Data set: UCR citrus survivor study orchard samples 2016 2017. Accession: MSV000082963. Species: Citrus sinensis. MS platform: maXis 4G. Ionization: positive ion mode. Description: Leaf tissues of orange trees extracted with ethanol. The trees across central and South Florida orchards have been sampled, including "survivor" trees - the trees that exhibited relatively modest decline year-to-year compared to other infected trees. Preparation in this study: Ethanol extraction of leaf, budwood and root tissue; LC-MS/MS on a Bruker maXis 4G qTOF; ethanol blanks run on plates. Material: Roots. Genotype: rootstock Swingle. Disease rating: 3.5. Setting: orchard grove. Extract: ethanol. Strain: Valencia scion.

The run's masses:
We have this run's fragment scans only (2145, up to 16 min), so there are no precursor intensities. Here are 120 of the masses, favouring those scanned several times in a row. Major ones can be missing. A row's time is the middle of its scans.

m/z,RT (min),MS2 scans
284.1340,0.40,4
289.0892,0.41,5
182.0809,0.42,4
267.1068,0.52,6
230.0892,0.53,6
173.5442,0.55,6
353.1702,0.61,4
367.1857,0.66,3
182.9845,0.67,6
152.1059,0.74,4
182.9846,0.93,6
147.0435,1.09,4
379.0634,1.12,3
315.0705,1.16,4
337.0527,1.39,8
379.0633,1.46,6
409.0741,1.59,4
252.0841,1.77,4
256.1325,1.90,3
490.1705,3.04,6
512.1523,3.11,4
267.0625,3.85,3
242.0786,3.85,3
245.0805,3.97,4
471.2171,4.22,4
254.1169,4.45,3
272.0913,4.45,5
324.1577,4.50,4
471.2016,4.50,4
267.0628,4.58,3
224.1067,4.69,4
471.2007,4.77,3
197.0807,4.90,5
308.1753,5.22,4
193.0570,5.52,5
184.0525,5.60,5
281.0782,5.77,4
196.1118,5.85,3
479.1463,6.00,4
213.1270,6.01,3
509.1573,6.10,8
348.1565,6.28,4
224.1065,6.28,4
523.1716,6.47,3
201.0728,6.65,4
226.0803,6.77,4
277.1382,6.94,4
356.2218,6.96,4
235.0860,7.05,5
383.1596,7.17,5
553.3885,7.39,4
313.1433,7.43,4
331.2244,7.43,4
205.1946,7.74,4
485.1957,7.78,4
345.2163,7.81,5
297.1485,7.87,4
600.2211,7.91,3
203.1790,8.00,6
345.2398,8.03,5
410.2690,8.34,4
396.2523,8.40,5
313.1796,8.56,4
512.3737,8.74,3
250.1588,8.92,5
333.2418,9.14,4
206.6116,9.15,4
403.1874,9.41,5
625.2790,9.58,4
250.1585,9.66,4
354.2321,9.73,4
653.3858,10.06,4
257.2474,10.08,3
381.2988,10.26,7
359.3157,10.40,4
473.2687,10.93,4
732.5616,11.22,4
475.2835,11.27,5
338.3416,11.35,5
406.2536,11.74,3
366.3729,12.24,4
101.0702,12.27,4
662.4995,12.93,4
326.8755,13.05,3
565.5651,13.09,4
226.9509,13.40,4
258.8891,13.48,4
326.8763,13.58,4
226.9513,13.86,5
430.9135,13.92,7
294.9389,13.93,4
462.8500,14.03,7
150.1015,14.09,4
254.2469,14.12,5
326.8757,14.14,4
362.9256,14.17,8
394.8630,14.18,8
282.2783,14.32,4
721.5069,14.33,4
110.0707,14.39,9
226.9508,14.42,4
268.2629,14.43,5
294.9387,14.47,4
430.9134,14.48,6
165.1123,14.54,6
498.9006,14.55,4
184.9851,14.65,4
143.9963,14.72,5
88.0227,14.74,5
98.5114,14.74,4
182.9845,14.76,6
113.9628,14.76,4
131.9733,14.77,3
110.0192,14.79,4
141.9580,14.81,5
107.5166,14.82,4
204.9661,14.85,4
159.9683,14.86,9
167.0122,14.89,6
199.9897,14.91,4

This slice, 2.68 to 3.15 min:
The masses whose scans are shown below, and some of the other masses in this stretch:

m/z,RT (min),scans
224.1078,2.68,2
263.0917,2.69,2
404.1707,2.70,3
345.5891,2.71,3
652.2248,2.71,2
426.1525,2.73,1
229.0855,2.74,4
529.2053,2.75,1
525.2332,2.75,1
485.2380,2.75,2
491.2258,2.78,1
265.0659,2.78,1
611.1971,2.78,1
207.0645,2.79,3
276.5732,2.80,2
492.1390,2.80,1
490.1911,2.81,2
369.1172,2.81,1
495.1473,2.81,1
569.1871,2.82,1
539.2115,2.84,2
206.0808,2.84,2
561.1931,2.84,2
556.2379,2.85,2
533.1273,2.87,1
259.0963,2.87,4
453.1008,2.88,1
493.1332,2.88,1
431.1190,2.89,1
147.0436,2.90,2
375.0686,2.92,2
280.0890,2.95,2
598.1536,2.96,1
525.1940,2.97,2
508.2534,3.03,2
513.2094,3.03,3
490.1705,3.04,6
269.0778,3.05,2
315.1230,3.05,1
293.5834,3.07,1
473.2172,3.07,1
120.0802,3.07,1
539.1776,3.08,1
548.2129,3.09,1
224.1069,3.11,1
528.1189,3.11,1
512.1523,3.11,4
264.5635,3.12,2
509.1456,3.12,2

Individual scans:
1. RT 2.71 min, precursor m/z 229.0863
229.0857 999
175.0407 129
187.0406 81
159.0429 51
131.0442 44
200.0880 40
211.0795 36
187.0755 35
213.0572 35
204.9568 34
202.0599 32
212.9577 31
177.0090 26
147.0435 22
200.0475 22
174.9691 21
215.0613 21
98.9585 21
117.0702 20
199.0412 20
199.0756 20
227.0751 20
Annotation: Composition C14H13O3+; not identified further.

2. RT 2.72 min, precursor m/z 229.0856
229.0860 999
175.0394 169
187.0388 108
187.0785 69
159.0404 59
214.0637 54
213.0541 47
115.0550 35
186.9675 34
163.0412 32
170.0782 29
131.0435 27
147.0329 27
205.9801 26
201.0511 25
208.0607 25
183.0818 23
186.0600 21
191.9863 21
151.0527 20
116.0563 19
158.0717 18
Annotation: Composition C14H13O3+; not identified further.

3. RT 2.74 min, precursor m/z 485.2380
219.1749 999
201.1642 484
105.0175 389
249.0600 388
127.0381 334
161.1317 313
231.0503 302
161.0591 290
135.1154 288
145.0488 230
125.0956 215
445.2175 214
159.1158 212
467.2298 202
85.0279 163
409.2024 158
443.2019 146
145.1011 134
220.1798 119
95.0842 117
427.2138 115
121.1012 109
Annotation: Composition C24H37O10+; not identified further. Confidence 0.99. Class: Prenol lipids.
Peak formulas, by exact mass: m/z 85.0279 C4H5O2+; m/z 95.0842 C7H11+; m/z 105.0175 C3H5O4+; m/z 121.1012 C9H13+; m/z 125.0956 C8H13O+; m/z 127.0381 C6H7O3+; m/z 135.1154 C10H15+; m/z 145.0488 C6H9O4+; m/z 145.1011 C11H13+; m/z 159.1158 C12H15+; m/z 161.0591 C10H9O2+; m/z 161.1317 C12H17+; m/z 201.1642 C15H21+; m/z 219.1749 C15H23O+; m/z 231.0503 C9H11O7+; m/z 249.0600 C9H13O8+; m/z 409.2024 C18H33O10+ (C6H4 lost)

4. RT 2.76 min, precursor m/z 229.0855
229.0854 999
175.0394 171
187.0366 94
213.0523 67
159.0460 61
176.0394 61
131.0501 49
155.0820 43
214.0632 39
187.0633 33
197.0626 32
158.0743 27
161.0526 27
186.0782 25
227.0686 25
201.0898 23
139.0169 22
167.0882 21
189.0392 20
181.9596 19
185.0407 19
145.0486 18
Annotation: C14H13O3+; most likely C14H12O3 as [M+H]+. No structure assigned.

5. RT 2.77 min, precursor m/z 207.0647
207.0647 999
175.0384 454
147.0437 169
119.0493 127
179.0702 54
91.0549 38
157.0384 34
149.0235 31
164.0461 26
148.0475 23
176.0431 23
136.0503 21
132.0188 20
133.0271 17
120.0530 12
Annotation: Composition C11H11O4+; not identified further. Confidence 1.00. Class: Cinnamic acids and derivatives. May be an in-source fragment.
Peak formulas, by exact mass: m/z 91.0549 C7H7+; m/z 119.0493 C8H7O+ (C3H4O3 lost); m/z 147.0437 C9H7O2+ (C2H4O2 lost); m/z 149.0235 C8H5O3+ (C3H6O lost); m/z 175.0384 C10H7O3+ (CH4O lost); m/z 179.0702 C10H11O3+ (CO lost); m/z 207.0647 C11H11O4+ precursor

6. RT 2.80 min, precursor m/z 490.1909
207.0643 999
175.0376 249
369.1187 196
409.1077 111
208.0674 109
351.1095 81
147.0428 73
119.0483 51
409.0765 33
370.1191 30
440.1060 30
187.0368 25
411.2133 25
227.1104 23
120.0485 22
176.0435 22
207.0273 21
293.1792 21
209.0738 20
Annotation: C21H32NO12+; most likely C21H28O12 as [M+NH4]+. No structure assigned. Confidence 0.96.
Ranked candidates for C21H28O12 [M+NH4]+: COc1cc(C=CC(=O)OCC2OC(OC(C)(C)C(=O)O)C(O)C(O)C2O)cc(OC)c1O 0.43; not listed 0.57
Peak formulas, by exact mass: m/z 119.0483 C8H7O+; m/z 147.0428 C9H7O2+; m/z 175.0376 C10H7O3+; m/z 207.0643 C11H11O4+; m/z 409.1077 C19H21O10+

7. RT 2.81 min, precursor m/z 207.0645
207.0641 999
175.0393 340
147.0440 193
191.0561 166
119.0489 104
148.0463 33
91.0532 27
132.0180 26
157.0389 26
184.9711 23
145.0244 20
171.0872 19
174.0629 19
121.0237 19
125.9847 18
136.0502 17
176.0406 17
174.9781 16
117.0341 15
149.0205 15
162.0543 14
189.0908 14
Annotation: C11H11O4+; most likely C11H10O4 as [M+H]+. No structure assigned. A better scan would help confirm this. Confidence 0.82.
Peak formulas, by exact mass: m/z 91.0532 C7H7+; m/z 117.0341 C8H5O+ (C3H6O3 lost); m/z 119.0489 C8H7O+ (C3H4O3 lost); m/z 147.0440 C9H7O2+ (C2H4O2 lost); m/z 175.0393 C10H7O3+ (CH4O lost); m/z 207.0641 C11H11O4+ precursor

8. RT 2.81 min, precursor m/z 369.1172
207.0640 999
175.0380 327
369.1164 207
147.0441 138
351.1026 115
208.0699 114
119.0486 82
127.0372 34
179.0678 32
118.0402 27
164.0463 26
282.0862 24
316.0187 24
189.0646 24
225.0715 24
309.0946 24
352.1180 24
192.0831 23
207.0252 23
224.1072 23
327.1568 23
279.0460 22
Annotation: C17H21O9+; most likely C17H22O10 as [M+H-H2O]+. No structure assigned. Confidence 0.91.
Ranked candidates for C17H22O10 [M+H-H2O]+: COc1cc(C=CC(=O)OCC(O)C(O)C(O)C(O)C=O)cc(OC)c1O 0.08; COc1cc(C=CC(=O)OCC2OC(O)C(O)C(O)C2O)cc(OC)c1O 0.06; Sinapoylhexoside, COc1cc(C=CC(=O)OC2OC(CO)C(O)C(O)C2O)cc(OC)c1O 0.03; not listed 0.83
Peak formulas, by exact mass: m/z 119.0486 C8H7O+; m/z 147.0441 C9H7O2+; m/z 175.0380 C10H7O3+; m/z 207.0640 C11H11O4+; m/z 369.1164 C17H21O9+ precursor

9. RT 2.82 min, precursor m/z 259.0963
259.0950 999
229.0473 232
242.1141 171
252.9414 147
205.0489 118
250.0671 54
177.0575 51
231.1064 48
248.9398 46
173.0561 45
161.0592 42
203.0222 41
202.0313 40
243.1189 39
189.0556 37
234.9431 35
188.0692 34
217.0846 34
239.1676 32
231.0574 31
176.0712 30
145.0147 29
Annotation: Best ion formula, uncertain: C15H15O4+.

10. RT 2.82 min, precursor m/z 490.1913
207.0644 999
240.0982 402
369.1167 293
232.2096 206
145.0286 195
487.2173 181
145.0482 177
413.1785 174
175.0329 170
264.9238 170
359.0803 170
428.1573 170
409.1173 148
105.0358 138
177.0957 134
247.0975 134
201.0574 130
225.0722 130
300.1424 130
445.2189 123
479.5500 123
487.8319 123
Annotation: Best ion formula, uncertain: C21H32NO12+. Confidence 0.64.
Ranked candidates for C21H28O12 [M+NH4]+: COc1cc(C=CC(=O)OCC2OC(OC(C)(C)C(=O)O)C(O)C(O)C2O)cc(OC)c1O 0.20; COC(=O)C1=COC(OC2OC(COC(=O)C3CC3)C(O)C(O)C2O)C2C(CO)=CCC12O 0.05; not listed 0.75
Peak formulas, by exact mass: m/z 145.0286 C9H5O2+; m/z 145.0482 C6H9O4+; m/z 207.0644 C11H11O4+; m/z 300.1424 C14H22NO6+; m/z 369.1167 C17H21O9+; m/z 413.1785 C20H29O9+ (CH3NO3 lost)

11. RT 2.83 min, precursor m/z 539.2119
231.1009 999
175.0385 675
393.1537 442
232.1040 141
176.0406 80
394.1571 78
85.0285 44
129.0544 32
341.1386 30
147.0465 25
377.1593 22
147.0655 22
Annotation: C26H35O12+; most likely C26H34O12 as [M+H]+. No structure assigned. Confidence 0.96. Class: Coumarins and derivatives.
Ranked candidates for C26H34O12 [M+H]+: CC(C)=CCc1c(OC2OC(COC3OC(C)C(O)C(O)C3O)C(O)C(O)C2O)ccc2ccc(=O)oc12 (in silico) 0.18; not listed 0.82
Peak formulas, by exact mass: m/z 85.0285 C4H5O2+; m/z 175.0385 C10H7O3+; m/z 231.1009 C14H15O3+; m/z 393.1537 C20H25O8+

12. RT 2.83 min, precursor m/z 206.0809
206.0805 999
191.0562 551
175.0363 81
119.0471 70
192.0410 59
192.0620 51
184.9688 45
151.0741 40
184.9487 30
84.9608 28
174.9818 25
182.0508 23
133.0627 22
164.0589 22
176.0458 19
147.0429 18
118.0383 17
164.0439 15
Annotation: Best ion formula, uncertain: C11H12NO3+. This spectrum alone may not be enough to confirm it. Confidence 0.78.
Peak formulas, by exact mass: m/z 151.0741 C9H11O2+ (C2HNO lost); m/z 206.0805 C11H12NO3+ precursor

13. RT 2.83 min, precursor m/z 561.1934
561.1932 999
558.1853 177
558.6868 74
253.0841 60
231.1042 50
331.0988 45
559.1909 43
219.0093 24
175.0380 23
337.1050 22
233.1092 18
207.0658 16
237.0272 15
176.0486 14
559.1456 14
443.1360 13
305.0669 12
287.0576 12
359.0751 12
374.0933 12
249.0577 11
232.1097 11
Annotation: Comes out with scan 11, and the two masses fit one molecule, C26H34O12, as [M+H]+ there and [M+Na]+ here. That would make the ion C26H34NaO12+.

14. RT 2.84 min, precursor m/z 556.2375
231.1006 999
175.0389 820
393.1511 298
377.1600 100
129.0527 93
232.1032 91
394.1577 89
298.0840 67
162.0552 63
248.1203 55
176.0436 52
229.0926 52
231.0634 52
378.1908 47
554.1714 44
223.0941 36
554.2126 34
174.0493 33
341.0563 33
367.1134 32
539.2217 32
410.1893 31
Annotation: Comes out with scan 11, and the two masses fit one molecule, C26H34O12, as [M+H]+ there and [M+NH4]+ here. That would make the ion C26H38NO12+.
Ranked candidates for C26H34O12 [M+NH4]+: CC(C)=CCc1c(OC2OC(COC3OC(C)C(O)C(O)C3O)C(O)C(O)C2O)ccc2ccc(=O)oc12 (in silico) 0.15; CC(C)=CCc1cc2ccc(=O)oc2cc1OC1OC(COC2OC(C)C(O)C(O)C2O)C(O)C(O)C1O (in silico) 0.05; not listed 0.80
Peak formulas, by exact mass: m/z 129.0527 C6H9O3+; m/z 162.0552 C9H8NO2+; m/z 175.0389 C10H7O3+; m/z 229.0926 C7H17O8+; m/z 231.0634 C13H11O4+; m/z 231.1006 C14H15O3+; m/z 298.0840 C20H12NO2+; m/z 377.1600 C20H25O7+; m/z 378.1908 C20H28NO6+; m/z 393.1511 C20H25O8+

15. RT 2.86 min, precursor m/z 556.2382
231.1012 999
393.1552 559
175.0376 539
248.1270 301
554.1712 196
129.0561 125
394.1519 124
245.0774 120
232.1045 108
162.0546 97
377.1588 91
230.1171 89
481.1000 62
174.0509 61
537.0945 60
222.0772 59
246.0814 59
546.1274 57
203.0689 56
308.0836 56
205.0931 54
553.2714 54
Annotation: Elutes with scan 11, and the two masses fit one molecule, C26H34O12, as [M+H]+ there and [M+NH4]+ here. The ion is then C26H38NO12+.
Peak formulas, by exact mass: m/z 162.0546 C9H8NO2+; m/z 175.0376 C10H7O3+; m/z 203.0689 C12H11O3+; m/z 230.1171 C14H16NO2+; m/z 231.1012 C14H15O3+; m/z 248.1270 C14H18NO3+; m/z 308.0836 C7H18NO12+; m/z 377.1588 C20H25O7+

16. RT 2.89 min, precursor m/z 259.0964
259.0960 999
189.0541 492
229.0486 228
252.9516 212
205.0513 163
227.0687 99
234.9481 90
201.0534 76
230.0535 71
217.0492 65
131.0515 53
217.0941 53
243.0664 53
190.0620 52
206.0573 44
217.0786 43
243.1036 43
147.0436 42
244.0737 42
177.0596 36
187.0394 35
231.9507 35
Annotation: C15H15O4+; most likely C15H14O4 as [M+H]+. No structure assigned. Confidence 0.74.
Ranked candidates: Ptaeroxylin, CC1=CCc2c(cc3oc(C)cc(=O)c3c2O)OC1 as [M+H]+ 0.31; Methoxy rutaretin, COc1c2c(cc3ccc(=O)oc13)CC(C(C)(C)O)O2 as [M+H-H2O]+ 0.04; C=C(C)C(O)Cc1c(O)c(OC)cc2ccc(=O)oc12 as [M+H-H2O]+ 0.03; not listed 0.62
Peak formulas, by exact mass: m/z 147.0436 C9H7O2+; m/z 187.0394 C11H7O3+ (C4H8O lost); m/z 189.0541 C11H9O3+ (C4H6O lost); m/z 201.0534 C12H9O3+ (C3H6O lost); m/z 217.0492 C12H9O4+ (C3H6 lost); m/z 227.0687 C14H11O3+ (CH4O lost); m/z 229.0486 C13H9O4+ (C2H6 lost); m/z 259.0960 C15H15O4+ precursor

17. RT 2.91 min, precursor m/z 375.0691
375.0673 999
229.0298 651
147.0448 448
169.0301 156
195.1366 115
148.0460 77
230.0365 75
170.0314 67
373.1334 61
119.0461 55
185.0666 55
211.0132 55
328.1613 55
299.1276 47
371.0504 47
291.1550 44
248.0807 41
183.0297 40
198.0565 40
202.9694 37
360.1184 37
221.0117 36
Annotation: Best ion formula, uncertain: C16H16NaO9+. Confidence 0.68.
Ranked candidates for C16H16O9 [M+Na]+: COC(=O)CC(C(=O)O)C(OC(=O)C=Cc1ccc(O)cc1)C(=O)O 0.20; not listed 0.80
Peak formulas, by exact mass: m/z 119.0461 C6H8NaO+; m/z 147.0448 C9H7O2+; m/z 183.0297 C8H7O5+; m/z 229.0298 C7H10NaO7+; m/z 375.0673 C16H16NaO9+ precursor

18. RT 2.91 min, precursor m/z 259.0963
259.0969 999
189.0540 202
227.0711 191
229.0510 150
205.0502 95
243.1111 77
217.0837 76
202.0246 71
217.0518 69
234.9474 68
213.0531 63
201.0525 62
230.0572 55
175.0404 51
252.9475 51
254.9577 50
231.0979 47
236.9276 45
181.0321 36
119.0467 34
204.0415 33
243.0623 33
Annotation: Composition C15H15O4+; not identified further.

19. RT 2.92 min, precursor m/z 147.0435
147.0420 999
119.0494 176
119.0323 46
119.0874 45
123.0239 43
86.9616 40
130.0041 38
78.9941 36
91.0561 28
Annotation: Best ion formula, uncertain: C9H7O2+.

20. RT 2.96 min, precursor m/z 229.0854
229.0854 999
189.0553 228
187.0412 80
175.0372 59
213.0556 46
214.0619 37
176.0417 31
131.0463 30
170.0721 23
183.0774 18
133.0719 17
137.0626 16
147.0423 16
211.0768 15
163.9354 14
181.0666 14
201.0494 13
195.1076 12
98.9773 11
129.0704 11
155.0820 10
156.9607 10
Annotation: Composition C14H13O3+; not identified further. Confidence 0.99.
Peak formulas, by exact mass: m/z 129.0704 C10H9+; m/z 147.0423 C9H7O2+ (C5H6O lost); m/z 175.0372 C10H7O3+ (C4H6 lost); m/z 189.0553 C11H9O3+ (C3H4 lost); m/z 213.0556 C13H9O3+ (CH4 lost); m/z 229.0854 C14H13O3+ precursor

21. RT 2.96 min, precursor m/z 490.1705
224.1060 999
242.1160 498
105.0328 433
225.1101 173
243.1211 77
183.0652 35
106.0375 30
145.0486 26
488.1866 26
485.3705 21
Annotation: Best ion formula, uncertain: C24H28NO10+. Confidence 0.77.
Peak formulas, by exact mass: m/z 105.0328 C7H5O+; m/z 224.1060 C15H14NO+; m/z 242.1160 C15H16NO2+

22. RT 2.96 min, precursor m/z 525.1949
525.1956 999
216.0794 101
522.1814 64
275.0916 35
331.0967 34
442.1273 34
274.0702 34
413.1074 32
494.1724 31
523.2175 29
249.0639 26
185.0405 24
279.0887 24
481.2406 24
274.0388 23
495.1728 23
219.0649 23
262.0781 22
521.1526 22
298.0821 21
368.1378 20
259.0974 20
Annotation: Best ion formula, uncertain: C23H34NaO12+. This ion alone may not settle the call.

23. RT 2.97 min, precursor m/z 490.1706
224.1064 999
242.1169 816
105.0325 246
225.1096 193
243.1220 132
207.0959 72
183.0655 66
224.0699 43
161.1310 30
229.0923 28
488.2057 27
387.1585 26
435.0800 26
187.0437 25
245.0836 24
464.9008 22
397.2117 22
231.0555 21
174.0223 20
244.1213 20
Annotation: Best ion formula, uncertain: C24H28NO10+. Confidence 0.77.
Peak formulas, by exact mass: m/z 105.0325 C7H5O+; m/z 183.0655 C9H11O4+; m/z 224.0699 C14H10NO2+; m/z 224.1064 C15H14NO+; m/z 242.1169 C15H16NO2+

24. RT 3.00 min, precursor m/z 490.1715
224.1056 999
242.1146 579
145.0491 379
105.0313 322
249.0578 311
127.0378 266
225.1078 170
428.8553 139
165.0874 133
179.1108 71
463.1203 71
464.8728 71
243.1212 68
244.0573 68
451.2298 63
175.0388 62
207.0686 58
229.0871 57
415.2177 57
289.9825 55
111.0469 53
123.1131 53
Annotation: C24H28NO10+; most likely C24H27NO10 as [M+H]+. No structure assigned. A better scan would help confirm this. Confidence 0.72.
Ranked candidates for C24H27NO10 [M+H]+: O=C(O)CC(=O)OCC1OC(OC(CNC(=O)c2ccccc2)c2ccccc2)C(O)C(O)C1O (in silico) 0.14; not listed 0.86
Peak formulas, by exact mass: m/z 127.0378 C6H7O3+; m/z 145.0491 C6H9O4+; m/z 175.0388 C10H7O3+; m/z 224.1056 C15H14NO+; m/z 242.1146 C15H16NO2+; m/z 243.1212 C12H19O5+; m/z 249.0578 C9H13O8+

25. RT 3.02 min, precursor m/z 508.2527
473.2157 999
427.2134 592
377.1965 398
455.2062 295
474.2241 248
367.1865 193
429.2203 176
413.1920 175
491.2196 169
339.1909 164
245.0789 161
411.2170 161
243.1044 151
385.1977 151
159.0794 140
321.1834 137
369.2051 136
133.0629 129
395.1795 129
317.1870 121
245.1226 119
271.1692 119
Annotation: Best ion formula, uncertain: C26H38NO9+. Confidence 0.81.
Peak formulas, by exact mass: m/z 133.0629 C9H9O+; m/z 159.0794 C11H11O+; m/z 243.1044 C8H19O8+; m/z 245.0789 C14H13O4+; m/z 271.1692 C18H23O2+; m/z 317.1870 C23H25O+; m/z 367.1865 C23H27O4+; m/z 369.2051 C23H29O4+; m/z 385.1977 C23H29O5+; m/z 411.2170 C25H31O5+; m/z 413.1920 C24H29O6+; m/z 427.2134 C25H31O6+; m/z 455.2062 C26H31O7+ (2 H2O + NH3 lost); m/z 473.2157 C26H33O8+ (H2O + NH3 lost)

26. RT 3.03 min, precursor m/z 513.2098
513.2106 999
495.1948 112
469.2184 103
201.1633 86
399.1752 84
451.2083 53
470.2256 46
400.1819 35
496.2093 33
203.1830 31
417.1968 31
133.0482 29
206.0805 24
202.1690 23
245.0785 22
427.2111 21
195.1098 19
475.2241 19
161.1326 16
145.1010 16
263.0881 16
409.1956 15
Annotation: Best ion formula, uncertain: C26H34NaO9+. Confidence 0.59.
Peak formulas, by exact mass: m/z 133.0482 C5H9O4+; m/z 145.1010 C11H13+; m/z 161.1326 C12H17+; m/z 201.1633 C15H21+; m/z 451.2083 C25H32NaO6+ (CH2O3 lost); m/z 469.2184 C25H34NaO7+ (CO2 lost); m/z 495.1948 C26H32NaO8+ (H2O lost); m/z 513.2106 C26H34NaO9+ precursor

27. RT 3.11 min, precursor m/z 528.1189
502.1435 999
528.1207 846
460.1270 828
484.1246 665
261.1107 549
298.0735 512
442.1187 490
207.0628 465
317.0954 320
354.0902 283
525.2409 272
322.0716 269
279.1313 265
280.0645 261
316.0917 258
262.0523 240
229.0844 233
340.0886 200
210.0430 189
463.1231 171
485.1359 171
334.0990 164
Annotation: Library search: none. Formula: undetermined. Precursor loses CO2 to 484.1246, C3H2O3 to 442.1187.

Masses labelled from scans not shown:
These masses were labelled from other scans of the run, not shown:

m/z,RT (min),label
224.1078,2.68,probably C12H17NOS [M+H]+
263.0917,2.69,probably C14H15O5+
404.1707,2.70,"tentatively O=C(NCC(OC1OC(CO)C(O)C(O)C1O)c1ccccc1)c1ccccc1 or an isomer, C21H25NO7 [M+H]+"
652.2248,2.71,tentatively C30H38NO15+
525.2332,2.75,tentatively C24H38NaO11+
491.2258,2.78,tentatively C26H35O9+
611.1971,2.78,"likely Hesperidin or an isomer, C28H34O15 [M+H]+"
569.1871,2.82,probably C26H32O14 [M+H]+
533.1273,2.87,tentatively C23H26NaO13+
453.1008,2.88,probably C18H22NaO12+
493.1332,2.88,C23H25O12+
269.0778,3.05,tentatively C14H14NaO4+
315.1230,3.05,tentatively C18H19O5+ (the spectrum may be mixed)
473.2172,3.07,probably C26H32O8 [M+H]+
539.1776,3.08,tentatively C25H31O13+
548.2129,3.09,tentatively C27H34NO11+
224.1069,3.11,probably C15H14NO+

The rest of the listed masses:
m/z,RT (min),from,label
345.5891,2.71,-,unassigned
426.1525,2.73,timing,probably [M+Na]+ of the molecule that gives 404.1707 (C21H25NO7)
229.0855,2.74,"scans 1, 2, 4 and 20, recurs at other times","probably C14H12O3 [M+H]+ (perhaps background, or a peak's tail)"
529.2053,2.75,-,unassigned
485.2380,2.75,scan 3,C24H37O10+
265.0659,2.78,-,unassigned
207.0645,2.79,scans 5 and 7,probably C11H10O4 [M+H]+
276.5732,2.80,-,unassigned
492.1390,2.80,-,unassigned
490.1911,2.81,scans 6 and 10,probably C21H28O12 [M+NH4]+
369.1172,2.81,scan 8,probably C17H22O10 [M+H-H2O]+
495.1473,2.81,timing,probably [M+Na]+ of the molecule that gives 490.1911 (C21H28O12)
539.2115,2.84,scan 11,probably C26H34O12 [M+H]+
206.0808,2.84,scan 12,tentatively C11H12NO3+
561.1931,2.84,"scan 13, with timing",probably [M+Na]+ of the molecule that gives 539.2115 (C26H34O12)
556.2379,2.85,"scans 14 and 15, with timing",probably [M+NH4]+ of the molecule that gives 539.2115 (C26H34O12)
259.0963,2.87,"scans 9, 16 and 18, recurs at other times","probably C15H14O4 [M+H]+ (perhaps background, or a peak's tail)"
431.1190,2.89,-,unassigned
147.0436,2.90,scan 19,tentatively C9H7O2+
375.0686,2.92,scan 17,tentatively C16H16NaO9+
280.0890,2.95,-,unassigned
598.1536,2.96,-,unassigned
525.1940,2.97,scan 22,tentatively C23H34NaO12+
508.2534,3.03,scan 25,tentatively C26H38NO9+
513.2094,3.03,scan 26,tentatively C26H34NaO9+
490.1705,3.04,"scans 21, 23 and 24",probably C24H27NO10 [M+H]+
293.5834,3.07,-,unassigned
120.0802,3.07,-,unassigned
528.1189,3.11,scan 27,unassigned
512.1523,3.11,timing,probably [M+Na]+ of the molecule that gives 490.1705 (C24H27NO10)
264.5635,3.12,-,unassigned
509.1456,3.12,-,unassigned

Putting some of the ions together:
- At 2.70 min, 2 masses probably come from one molecule, tentatively O=C(NCC(OC1OC(CO)C(O)C(O)C1O)c1ccccc1)c1ccccc1 or an isomer (C21H25NO7): 404.1707 [M+H]+ and 426.1525 [M+Na]+.
- At 2.81 min, 2 masses probably come from one molecule, C21H28O12: 490.1911 [M+NH4]+ and 495.1473 [M+Na]+.
- At 2.84 min, 3 masses probably come from one molecule, C26H34O12: 539.2115 [M+H]+, 561.1931 [M+Na]+ and 556.2379 [M+NH4]+.
- At 3.04 min, 2 masses probably come from one molecule, C24H27NO10: 490.1705 [M+H]+ and 512.1523 [M+Na]+.